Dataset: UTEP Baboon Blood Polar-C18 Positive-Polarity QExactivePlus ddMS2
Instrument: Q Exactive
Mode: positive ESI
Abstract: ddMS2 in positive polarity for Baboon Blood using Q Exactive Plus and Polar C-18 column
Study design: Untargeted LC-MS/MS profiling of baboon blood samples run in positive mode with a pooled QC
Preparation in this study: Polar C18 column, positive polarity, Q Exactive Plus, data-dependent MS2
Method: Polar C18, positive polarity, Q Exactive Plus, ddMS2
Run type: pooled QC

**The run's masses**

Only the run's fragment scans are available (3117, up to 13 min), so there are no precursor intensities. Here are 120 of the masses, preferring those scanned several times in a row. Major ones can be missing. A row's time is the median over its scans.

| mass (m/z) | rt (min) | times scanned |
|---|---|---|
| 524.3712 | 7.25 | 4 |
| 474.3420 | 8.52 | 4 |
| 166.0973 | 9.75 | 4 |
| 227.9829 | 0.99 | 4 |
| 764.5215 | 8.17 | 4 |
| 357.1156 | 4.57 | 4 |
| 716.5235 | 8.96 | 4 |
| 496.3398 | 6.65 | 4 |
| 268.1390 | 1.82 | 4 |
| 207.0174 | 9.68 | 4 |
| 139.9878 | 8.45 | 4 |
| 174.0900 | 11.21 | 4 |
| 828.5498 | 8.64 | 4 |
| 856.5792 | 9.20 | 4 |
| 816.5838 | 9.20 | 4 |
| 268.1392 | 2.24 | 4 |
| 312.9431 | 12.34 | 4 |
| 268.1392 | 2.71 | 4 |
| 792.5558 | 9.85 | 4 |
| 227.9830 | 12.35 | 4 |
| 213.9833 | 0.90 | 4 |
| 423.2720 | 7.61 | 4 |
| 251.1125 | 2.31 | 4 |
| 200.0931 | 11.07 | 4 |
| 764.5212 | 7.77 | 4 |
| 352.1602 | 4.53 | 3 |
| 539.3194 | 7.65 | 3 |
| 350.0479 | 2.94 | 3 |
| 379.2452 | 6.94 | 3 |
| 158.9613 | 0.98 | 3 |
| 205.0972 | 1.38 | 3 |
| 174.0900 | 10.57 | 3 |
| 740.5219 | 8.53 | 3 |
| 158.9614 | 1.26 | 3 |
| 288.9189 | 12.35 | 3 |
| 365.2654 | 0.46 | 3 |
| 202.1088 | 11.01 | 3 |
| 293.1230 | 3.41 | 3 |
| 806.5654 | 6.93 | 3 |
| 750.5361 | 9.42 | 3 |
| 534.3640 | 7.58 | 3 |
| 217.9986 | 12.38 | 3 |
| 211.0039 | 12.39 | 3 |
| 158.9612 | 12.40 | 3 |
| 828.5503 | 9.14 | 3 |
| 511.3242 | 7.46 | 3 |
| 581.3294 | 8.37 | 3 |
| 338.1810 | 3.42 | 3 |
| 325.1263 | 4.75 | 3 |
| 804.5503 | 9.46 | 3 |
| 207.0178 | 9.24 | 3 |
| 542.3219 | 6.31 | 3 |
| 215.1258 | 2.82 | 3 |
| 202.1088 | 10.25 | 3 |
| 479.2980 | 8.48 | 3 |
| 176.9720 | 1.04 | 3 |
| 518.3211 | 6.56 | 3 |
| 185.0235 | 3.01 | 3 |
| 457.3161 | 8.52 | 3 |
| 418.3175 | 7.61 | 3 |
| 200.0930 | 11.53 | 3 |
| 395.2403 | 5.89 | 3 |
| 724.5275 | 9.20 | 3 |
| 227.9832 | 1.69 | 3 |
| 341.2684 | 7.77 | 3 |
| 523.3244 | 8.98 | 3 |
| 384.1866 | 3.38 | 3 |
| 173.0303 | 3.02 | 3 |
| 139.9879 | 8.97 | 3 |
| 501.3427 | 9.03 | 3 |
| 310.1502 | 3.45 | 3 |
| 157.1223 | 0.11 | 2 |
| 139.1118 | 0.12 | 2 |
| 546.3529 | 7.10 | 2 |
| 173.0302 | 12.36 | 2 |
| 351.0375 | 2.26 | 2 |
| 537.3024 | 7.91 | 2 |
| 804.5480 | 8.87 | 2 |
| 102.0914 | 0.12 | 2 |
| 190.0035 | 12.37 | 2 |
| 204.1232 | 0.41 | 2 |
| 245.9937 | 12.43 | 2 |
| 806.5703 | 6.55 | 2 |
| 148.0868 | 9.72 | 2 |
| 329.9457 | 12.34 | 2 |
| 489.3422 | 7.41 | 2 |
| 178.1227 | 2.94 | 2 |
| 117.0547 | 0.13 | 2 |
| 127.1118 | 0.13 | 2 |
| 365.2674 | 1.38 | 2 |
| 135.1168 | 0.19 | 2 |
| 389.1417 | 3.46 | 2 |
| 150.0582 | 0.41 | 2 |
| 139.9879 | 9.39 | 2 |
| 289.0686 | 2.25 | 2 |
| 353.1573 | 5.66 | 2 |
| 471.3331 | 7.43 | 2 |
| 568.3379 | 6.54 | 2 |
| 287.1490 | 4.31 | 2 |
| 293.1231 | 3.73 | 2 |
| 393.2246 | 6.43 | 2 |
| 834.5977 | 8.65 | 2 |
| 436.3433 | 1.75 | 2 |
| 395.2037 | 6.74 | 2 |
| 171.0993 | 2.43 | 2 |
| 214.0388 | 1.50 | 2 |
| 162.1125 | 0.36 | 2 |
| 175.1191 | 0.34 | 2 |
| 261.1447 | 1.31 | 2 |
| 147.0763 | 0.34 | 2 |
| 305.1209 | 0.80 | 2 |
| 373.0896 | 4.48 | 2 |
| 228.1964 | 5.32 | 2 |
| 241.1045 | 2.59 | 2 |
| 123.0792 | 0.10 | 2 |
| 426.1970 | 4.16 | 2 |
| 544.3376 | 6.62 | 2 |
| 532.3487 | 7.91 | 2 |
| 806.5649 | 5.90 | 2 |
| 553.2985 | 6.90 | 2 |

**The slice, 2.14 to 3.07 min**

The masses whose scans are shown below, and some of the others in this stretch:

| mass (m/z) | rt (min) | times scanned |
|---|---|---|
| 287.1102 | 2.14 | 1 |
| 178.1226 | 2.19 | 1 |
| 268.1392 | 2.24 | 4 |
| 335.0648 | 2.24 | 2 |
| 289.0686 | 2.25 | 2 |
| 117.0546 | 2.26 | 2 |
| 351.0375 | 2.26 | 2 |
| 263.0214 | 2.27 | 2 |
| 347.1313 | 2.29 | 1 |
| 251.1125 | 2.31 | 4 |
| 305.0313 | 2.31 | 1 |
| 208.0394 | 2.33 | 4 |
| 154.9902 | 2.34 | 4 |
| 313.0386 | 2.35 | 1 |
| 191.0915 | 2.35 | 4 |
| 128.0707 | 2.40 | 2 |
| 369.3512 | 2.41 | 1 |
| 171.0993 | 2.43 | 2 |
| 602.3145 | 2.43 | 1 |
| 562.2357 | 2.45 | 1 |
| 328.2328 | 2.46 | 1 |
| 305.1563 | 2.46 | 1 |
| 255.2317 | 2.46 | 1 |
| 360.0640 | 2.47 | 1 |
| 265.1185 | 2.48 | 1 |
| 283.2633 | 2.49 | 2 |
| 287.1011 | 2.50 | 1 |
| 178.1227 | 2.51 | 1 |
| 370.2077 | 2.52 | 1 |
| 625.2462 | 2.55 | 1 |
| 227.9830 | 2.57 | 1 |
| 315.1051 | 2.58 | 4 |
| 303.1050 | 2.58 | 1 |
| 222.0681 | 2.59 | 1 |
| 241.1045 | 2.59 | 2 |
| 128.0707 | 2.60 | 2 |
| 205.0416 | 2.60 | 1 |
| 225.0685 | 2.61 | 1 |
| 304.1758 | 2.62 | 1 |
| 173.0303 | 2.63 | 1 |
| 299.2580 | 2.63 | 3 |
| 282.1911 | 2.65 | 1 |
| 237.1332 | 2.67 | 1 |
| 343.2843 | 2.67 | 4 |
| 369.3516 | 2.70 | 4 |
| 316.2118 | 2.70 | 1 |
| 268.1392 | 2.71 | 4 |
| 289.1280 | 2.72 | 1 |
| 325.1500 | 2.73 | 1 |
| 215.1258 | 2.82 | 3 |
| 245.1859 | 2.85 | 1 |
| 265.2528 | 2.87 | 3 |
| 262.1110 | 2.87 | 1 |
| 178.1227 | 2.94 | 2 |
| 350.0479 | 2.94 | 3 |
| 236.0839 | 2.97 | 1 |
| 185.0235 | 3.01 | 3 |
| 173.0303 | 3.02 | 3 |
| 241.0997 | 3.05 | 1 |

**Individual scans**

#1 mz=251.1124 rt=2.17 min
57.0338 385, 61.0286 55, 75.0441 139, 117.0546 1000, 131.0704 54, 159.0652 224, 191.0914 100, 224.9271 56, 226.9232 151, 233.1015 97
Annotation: Likely formula C10H18O7 ([M+H]+, ion C10H19O7+). Estimated probability 0.99.
Possible structures for C10H18O7 [M+H]+ (probability): 0.18 CC(=O)OCC(CO)OC(CO)COC(C)=O | 0.10 [2-acetyloxy-3-(2,3-dihydroxypropoxy)propyl] acetate, CC(=O)OCC(COCC(O)CO)OC(C)=O | 0.06 CC(=O)OC(CO)COCC(CO)OC(C)=O | 0.05 [3-(2-acetyloxy-3-hydroxypropoxy)-2-hydroxypropyl] acetate, CC(=O)OCC(O)COCC(CO)OC(C)=O | 0.05 [3-(3-acetyloxy-2-hydroxypropoxy)-2-hydroxypropyl] acetate, CC(=O)OCC(O)COCC(O)COC(C)=O | 0.56 not listed

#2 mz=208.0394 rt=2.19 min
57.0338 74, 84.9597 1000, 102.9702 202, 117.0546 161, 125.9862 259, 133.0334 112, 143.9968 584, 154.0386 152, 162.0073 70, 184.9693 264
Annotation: Reads as calcium adduct ion (CaC7H10N3O2+). Estimated probability 0.66.

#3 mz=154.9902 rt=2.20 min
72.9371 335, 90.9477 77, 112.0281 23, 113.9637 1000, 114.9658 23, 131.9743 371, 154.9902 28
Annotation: Reads as inorganic or metal-containing ion. Estimated probability 0.80.

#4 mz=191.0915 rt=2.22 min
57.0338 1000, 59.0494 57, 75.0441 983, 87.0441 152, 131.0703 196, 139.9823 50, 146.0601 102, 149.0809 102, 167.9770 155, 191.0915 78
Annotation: Assigned ions: 149.0809 C6H13O4+, 131.0703 C6H11O3+, 87.0441 C4H7O2+, 75.0441 C3H7O2+, 59.0494 C3H7O+, 57.0338 C3H5O+. Ion formula C8H15O5+; adduct and structure open. Possibly formed in the source. Estimated probability 0.99.

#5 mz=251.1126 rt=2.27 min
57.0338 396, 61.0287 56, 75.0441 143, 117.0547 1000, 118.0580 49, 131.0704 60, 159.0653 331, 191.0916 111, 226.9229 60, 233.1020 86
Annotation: Likely formula C10H18O7 ([M+H]+, ion C10H19O7+). Estimated probability 1.00.
Possible structures for C10H18O7 [M+H]+ (probability): 0.18 CC(=O)OCC(CO)OC(CO)COC(C)=O | 0.10 [2-acetyloxy-3-(2,3-dihydroxypropoxy)propyl] acetate, CC(=O)OCC(COCC(O)CO)OC(C)=O | 0.06 CC(=O)OC(CO)COCC(CO)OC(C)=O | 0.05 [3-(2-acetyloxy-3-hydroxypropoxy)-2-hydroxypropyl] acetate, CC(=O)OCC(O)COCC(CO)OC(C)=O | 0.05 [3-(3-acetyloxy-2-hydroxypropoxy)-2-hydroxypropyl] acetate, CC(=O)OCC(O)COCC(O)COC(C)=O | 0.56 not listed

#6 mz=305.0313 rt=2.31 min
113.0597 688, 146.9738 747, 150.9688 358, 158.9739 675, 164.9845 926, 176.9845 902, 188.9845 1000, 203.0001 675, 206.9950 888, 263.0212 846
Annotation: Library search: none. Tentative formulas, best first: C11H13O8S+ 0.15. Neutral losses: C2H2O to 263.0212, C6H10O4 to 158.9739. Small ions: 113.0597 C6H9O2+.

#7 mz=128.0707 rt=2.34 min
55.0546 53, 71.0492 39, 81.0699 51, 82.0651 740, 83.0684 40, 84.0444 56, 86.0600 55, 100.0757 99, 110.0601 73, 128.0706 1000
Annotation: Fragments: 100.0757 C5H10NO+, 82.0651 C5H8N+. Ion formula C6H10NO2+; adduct and structure open. Estimated probability 1.00.

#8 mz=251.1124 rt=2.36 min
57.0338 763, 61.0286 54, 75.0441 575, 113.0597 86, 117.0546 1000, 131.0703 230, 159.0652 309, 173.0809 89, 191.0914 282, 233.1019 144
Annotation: Fragments: 117.0546 C5H9O3+, 75.0441 C3H7O2+, 57.0338 C3H5O+. Likely formula C10H18O7 ([M+H]+, ion C10H19O7+). Estimated probability 0.99.
Possible structures for C10H18O7 [M+H]+ (probability): 0.18 CC(=O)OCC(CO)OC(CO)COC(C)=O | 0.10 [2-acetyloxy-3-(2,3-dihydroxypropoxy)propyl] acetate, CC(=O)OCC(COCC(O)CO)OC(C)=O | 0.06 CC(=O)OC(CO)COCC(CO)OC(C)=O | 0.05 [3-(2-acetyloxy-3-hydroxypropoxy)-2-hydroxypropyl] acetate, CC(=O)OCC(O)COCC(CO)OC(C)=O | 0.05 [3-(3-acetyloxy-2-hydroxypropoxy)-2-hydroxypropyl] acetate, CC(=O)OCC(O)COCC(O)COC(C)=O | 0.56 not listed

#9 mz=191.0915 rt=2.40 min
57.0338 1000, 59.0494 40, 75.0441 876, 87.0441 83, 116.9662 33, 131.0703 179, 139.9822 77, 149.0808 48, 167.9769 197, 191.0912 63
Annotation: Ion formula C8H15O5+; adduct and structure open. Possibly formed in the source. Estimated probability 0.99.

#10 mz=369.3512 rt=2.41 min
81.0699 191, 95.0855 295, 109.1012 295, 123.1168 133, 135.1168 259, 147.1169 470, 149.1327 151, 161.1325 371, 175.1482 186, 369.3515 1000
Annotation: Ion formula C27H45+; adduct and structure open. Estimated probability 1.00. Likely class: Steroids and steroid derivatives.

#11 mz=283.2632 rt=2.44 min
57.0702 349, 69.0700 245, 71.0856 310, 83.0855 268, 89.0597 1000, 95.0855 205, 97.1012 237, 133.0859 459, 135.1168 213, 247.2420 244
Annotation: Ion formula C18H35O2+; adduct and structure open. Estimated probability 1.00.

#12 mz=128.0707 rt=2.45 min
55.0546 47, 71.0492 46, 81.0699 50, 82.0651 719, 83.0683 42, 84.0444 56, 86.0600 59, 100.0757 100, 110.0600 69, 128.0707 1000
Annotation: Fragments: 110.0600 C6H8NO+, 100.0757 C5H10NO+, 86.0600 C4H8NO+, 82.0651 C5H8N+. Ion formula C6H10NO2+; adduct and structure open. Estimated probability 1.00.

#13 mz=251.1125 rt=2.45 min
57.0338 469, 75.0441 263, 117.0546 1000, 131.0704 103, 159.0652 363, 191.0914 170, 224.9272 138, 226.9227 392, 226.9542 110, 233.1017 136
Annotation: Likely formula C10H18O7 ([M+H]+, ion C10H19O7+). Estimated probability 0.98.
Possible structures for C10H18O7 [M+H]+ (probability): 0.18 CC(=O)OCC(CO)OC(CO)COC(C)=O | 0.10 [2-acetyloxy-3-(2,3-dihydroxypropoxy)propyl] acetate, CC(=O)OCC(COCC(O)CO)OC(C)=O | 0.06 CC(=O)OC(CO)COCC(CO)OC(C)=O | 0.05 [3-(2-acetyloxy-3-hydroxypropoxy)-2-hydroxypropyl] acetate, CC(=O)OCC(O)COCC(CO)OC(C)=O | 0.05 [3-(3-acetyloxy-2-hydroxypropoxy)-2-hydroxypropyl] acetate, CC(=O)OCC(O)COCC(O)COC(C)=O | 0.56 not listed

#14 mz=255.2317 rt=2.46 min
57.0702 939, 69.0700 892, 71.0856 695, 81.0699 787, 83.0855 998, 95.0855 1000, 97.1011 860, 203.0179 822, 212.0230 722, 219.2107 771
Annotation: Ion formula C16H31O2+; adduct and structure open. Estimated probability 1.00.

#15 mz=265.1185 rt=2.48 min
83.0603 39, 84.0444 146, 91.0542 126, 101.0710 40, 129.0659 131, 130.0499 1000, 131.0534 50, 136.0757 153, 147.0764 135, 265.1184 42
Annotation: Neutral formula C13H16N2O4 ([M+H]+); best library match Phenylacetylglutamine, SMILES N=C(O)CCC(N=C(O)Cc1ccccc1)C(=O)O.

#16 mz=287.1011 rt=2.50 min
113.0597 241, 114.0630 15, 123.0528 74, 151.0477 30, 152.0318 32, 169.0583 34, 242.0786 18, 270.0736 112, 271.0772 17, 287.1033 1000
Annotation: Comes out with scan 15, and together they fit one molecule, C13H16N2O4, as [M+H]+ there and [M+Na]+ here. Going by this scan only: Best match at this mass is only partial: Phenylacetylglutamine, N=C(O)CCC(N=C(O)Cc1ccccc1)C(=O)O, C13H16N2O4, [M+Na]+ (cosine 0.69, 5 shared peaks). Tentative formulas, best first: C13H16N2NaO4+ 0.47. Neutral losses: NH3 to 270.0736. Small ions: 113.0597 C6H9O2+.

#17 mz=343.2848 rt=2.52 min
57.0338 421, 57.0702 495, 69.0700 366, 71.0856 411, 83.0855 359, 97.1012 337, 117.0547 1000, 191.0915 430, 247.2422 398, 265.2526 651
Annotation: Fragment formulas: 265.2526 C18H33O+, 117.0547 C5H9O3+, 57.0702 C4H9+, 57.0338 C3H5O+. Best ion formula, uncertain: C20H39O4+. Estimated probability 0.74.

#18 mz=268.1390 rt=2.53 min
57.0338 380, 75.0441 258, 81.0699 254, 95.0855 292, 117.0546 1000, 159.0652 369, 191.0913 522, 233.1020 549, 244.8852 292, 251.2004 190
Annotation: Likely formula C10H18O7 ([M+NH4]+, ion C10H22NO7+). Estimated probability 0.98.
Possible structures for C10H18O7 [M+NH4]+ (probability): 0.15 CC(=O)OCC(CO)OC(CO)COC(C)=O | 0.05 [3-(3-acetyloxy-2-hydroxypropoxy)-2-hydroxypropyl] acetate, CC(=O)OCC(O)COCC(O)COC(C)=O | 0.05 CC(=O)OC(CO)COCC(CO)OC(C)=O | 0.04 [3-(2-acetyloxy-3-hydroxypropoxy)-2-hydroxypropyl] acetate, CC(=O)OCC(O)COCC(CO)OC(C)=O | 0.71 not listed

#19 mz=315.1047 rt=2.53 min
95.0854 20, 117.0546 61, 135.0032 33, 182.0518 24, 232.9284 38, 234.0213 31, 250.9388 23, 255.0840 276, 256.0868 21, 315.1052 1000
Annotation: Likely formula C12H20O8 ([M+Na]+, ion C12H20NaO8+). Estimated probability 0.95.

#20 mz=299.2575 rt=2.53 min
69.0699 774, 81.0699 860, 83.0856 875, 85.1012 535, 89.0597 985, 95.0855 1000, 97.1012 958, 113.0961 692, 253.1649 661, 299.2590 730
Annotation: Ion formula C18H35O3+; adduct and structure open. Estimated probability 1.00.

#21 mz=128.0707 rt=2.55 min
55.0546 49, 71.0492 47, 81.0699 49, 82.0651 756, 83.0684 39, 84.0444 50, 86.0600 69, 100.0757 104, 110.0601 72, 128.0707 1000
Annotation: Ion formula C6H10NO2+; adduct and structure open. Estimated probability 1.00.

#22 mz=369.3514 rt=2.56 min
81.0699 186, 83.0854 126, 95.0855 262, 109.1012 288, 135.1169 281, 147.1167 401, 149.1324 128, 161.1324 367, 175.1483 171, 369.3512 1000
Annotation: Ion formula C27H45+; adduct and structure open. Estimated probability 1.00.

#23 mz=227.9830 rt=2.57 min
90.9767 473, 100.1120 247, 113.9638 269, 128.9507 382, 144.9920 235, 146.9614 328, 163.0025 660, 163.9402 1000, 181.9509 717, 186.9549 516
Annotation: Reads as inorganic or metal-containing ion. Estimated probability 0.80.

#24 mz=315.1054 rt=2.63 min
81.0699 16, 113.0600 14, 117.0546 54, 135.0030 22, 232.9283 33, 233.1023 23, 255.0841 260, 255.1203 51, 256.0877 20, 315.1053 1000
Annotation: Assigned product ions: 255.0841 C10H16NaO6+, 233.1023 C10H17O6+, 117.0546 C5H9O3+. Likely formula C12H20O8 ([M+Na]+, ion C12H20NaO8+). Estimated probability 0.96. Likely class: Glycerolipids.

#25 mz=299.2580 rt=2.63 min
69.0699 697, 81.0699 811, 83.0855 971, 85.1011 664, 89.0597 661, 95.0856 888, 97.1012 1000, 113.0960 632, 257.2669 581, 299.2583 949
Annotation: Assigned ions: 97.1012 C7H13+, 95.0856 C7H11+, 85.1011 C6H13+, 83.0855 C6H11+, 81.0699 C6H9+, 69.0699 C5H9+. Ion formula C18H35O3+; adduct and structure open. Estimated probability 1.00.

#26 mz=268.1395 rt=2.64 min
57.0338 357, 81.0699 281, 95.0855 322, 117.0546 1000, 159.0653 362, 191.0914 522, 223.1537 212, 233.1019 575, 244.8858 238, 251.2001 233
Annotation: Likely formula C10H18O7 ([M+NH4]+, ion C10H22NO7+). Estimated probability 0.97.
Possible structures for C10H18O7 [M+NH4]+ (probability): 0.15 CC(=O)OCC(CO)OC(CO)COC(C)=O | 0.05 [3-(3-acetyloxy-2-hydroxypropoxy)-2-hydroxypropyl] acetate, CC(=O)OCC(O)COCC(O)COC(C)=O | 0.05 CC(=O)OC(CO)COCC(CO)OC(C)=O | 0.04 [3-(2-acetyloxy-3-hydroxypropoxy)-2-hydroxypropyl] acetate, CC(=O)OCC(O)COCC(CO)OC(C)=O | 0.71 not listed

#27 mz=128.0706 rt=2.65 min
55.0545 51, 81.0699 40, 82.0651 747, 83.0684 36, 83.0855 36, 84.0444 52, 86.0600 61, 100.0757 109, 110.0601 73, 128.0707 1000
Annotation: Fragments: 110.0601 C6H8NO+, 100.0757 C5H10NO+, 86.0600 C4H8NO+, 84.0444 C4H6NO+, 82.0651 C5H8N+, 55.0545 C4H7+. Ion formula C6H10NO2+; adduct and structure open. Estimated probability 1.00. Likely class: Carboxylic acids and derivatives.

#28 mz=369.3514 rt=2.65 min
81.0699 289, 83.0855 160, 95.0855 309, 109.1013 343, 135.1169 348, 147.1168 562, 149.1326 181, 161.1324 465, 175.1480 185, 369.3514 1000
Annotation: Peaks explained: 161.1324 C12H17+, 147.1168 C11H15+, 135.1169 C10H15+, 109.1013 C8H13+, 95.0855 C7H11+, 81.0699 C6H9+. Ion formula C27H45+; adduct and structure open. Estimated probability 1.00.

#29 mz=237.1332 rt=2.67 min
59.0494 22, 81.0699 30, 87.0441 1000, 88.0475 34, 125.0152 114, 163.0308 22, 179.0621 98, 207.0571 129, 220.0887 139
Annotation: Best ion formula, uncertain: C10H21O6+. This spectrum alone may not be enough to confirm it. Estimated probability 0.81.

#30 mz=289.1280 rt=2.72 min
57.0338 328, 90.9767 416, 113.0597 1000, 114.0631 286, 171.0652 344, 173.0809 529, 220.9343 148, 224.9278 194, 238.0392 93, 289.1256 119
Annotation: Assigned product ions: 173.0809 C8H13O4+, 171.0652 C8H11O4+, 113.0597 C6H9O2+. Best ion formula, uncertain: C13H21O7+. Estimated probability 0.69.

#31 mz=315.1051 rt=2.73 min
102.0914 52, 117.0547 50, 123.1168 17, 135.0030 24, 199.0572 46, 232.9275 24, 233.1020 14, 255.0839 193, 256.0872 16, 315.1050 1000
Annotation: Likely formula C12H20O8 ([M+Na]+, ion C12H20NaO8+). Estimated probability 0.97.

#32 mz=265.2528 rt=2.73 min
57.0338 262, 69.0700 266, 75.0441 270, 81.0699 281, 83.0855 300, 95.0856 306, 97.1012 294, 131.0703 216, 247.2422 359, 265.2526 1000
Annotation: Ion formula C18H33O+; adduct and structure open. Estimated probability 1.00.

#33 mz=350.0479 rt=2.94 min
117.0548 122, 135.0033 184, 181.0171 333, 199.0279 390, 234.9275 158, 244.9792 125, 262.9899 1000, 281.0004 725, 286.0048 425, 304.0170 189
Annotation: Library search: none. No confident formula. Small ions: 117.0548 C5H9O3+.

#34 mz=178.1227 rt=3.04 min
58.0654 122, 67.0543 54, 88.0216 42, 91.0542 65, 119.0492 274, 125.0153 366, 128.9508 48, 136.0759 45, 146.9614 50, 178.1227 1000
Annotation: Likely formula C11H15NO ([M+H]+, ion C11H16NO+). Estimated probability 0.86.

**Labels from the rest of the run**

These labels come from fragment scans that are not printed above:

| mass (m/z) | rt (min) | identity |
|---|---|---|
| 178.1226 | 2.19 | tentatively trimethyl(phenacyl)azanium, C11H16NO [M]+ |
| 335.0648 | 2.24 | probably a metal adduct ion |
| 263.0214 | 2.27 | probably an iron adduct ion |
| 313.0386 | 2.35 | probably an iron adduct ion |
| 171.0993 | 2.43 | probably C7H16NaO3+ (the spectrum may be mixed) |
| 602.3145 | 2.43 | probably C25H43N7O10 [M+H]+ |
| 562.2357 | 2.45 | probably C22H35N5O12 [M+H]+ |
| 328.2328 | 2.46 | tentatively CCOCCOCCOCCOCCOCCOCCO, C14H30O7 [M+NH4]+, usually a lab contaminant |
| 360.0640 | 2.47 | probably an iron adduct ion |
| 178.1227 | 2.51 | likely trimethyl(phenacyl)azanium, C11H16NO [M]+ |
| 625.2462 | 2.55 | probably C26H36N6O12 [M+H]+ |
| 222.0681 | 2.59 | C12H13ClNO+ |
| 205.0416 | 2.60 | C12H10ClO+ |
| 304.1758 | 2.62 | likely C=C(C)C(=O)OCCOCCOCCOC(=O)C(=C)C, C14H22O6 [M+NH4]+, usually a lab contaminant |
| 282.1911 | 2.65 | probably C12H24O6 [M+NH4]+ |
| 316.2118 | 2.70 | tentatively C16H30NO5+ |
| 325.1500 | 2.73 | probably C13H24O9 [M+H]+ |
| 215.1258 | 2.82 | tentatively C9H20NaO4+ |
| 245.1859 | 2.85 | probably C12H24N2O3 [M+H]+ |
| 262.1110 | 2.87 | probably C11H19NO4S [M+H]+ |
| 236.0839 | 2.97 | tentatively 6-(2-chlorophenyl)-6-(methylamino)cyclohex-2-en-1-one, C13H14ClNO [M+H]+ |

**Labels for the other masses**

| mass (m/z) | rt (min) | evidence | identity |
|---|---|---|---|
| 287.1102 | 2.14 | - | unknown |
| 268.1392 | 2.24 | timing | probably [M+NH4]+ of the molecule that gives 251.1125 (C10H18O7) |
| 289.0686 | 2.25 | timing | probably [M+K]+ of the molecule that gives 251.1125 (C10H18O7) |
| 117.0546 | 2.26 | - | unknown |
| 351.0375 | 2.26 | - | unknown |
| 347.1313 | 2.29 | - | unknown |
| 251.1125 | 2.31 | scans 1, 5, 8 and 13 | probably C10H18O7 [M+H]+ |
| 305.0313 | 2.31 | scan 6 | unknown |
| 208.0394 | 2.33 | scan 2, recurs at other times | probably a calcium adduct ion (perhaps background, or a peak's tail) |
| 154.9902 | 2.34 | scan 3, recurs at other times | probably an inorganic or metal-containing ion (perhaps background, or a peak's tail) |
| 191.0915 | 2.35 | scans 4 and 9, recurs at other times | C8H15O5+ (perhaps background, or a peak's tail) |
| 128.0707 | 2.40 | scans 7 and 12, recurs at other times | C6H10NO2+ (perhaps background, or a peak's tail) |
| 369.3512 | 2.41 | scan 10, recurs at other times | C27H45+ (perhaps background, or a peak's tail) |
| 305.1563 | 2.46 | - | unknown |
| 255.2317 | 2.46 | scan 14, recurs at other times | C16H31O2+ (perhaps background, or a peak's tail) |
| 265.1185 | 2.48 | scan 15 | putatively Phenylacetylglutamine, C13H16N2O4 [M+H]+ |
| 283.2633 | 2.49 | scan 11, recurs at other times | C18H35O2+ (perhaps background, or a peak's tail) |
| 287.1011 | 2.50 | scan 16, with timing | probably [M+Na]+ of the molecule that gives 265.1185 (putatively Phenylacetylglutamine) |
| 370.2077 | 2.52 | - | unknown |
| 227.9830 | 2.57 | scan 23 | probably an inorganic or metal-containing ion |
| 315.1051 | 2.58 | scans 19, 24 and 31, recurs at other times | probably C12H20O8 [M+Na]+ (perhaps background, or a peak's tail) |
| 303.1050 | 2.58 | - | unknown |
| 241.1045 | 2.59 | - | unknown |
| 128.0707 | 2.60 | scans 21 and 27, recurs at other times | C6H10NO2+ (perhaps background, or a peak's tail) |
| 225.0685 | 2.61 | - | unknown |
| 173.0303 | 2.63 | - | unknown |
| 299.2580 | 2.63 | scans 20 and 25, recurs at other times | C18H35O3+ (perhaps background, or a peak's tail) |
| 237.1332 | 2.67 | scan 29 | tentatively C10H21O6+ |
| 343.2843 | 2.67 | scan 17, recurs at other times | tentatively C20H39O4+ (perhaps background, or a peak's tail) |
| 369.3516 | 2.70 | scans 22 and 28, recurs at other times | C27H45+ (perhaps background, or a peak's tail) |
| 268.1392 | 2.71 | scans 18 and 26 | probably C10H18O7 [M+NH4]+ |
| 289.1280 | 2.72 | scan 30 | tentatively C13H21O7+ |
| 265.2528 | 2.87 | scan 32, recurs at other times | C18H33O+ (perhaps background, or a peak's tail) |
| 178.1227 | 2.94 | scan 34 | probably C11H15NO [M+H]+ |
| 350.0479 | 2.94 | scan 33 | unknown |
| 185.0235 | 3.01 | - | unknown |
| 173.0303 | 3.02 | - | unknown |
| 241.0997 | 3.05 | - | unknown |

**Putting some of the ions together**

- At 2.31 min, 3 masses probably come from one molecule, C10H18O7: 251.1125 [M+H]+, 268.1392 [M+NH4]+ and 289.0686 [M+K]+.
- At 2.48 min, 2 masses probably come from one molecule, putatively Phenylacetylglutamine (C13H16N2O4): 265.1185 [M+H]+ and 287.1011 [M+Na]+.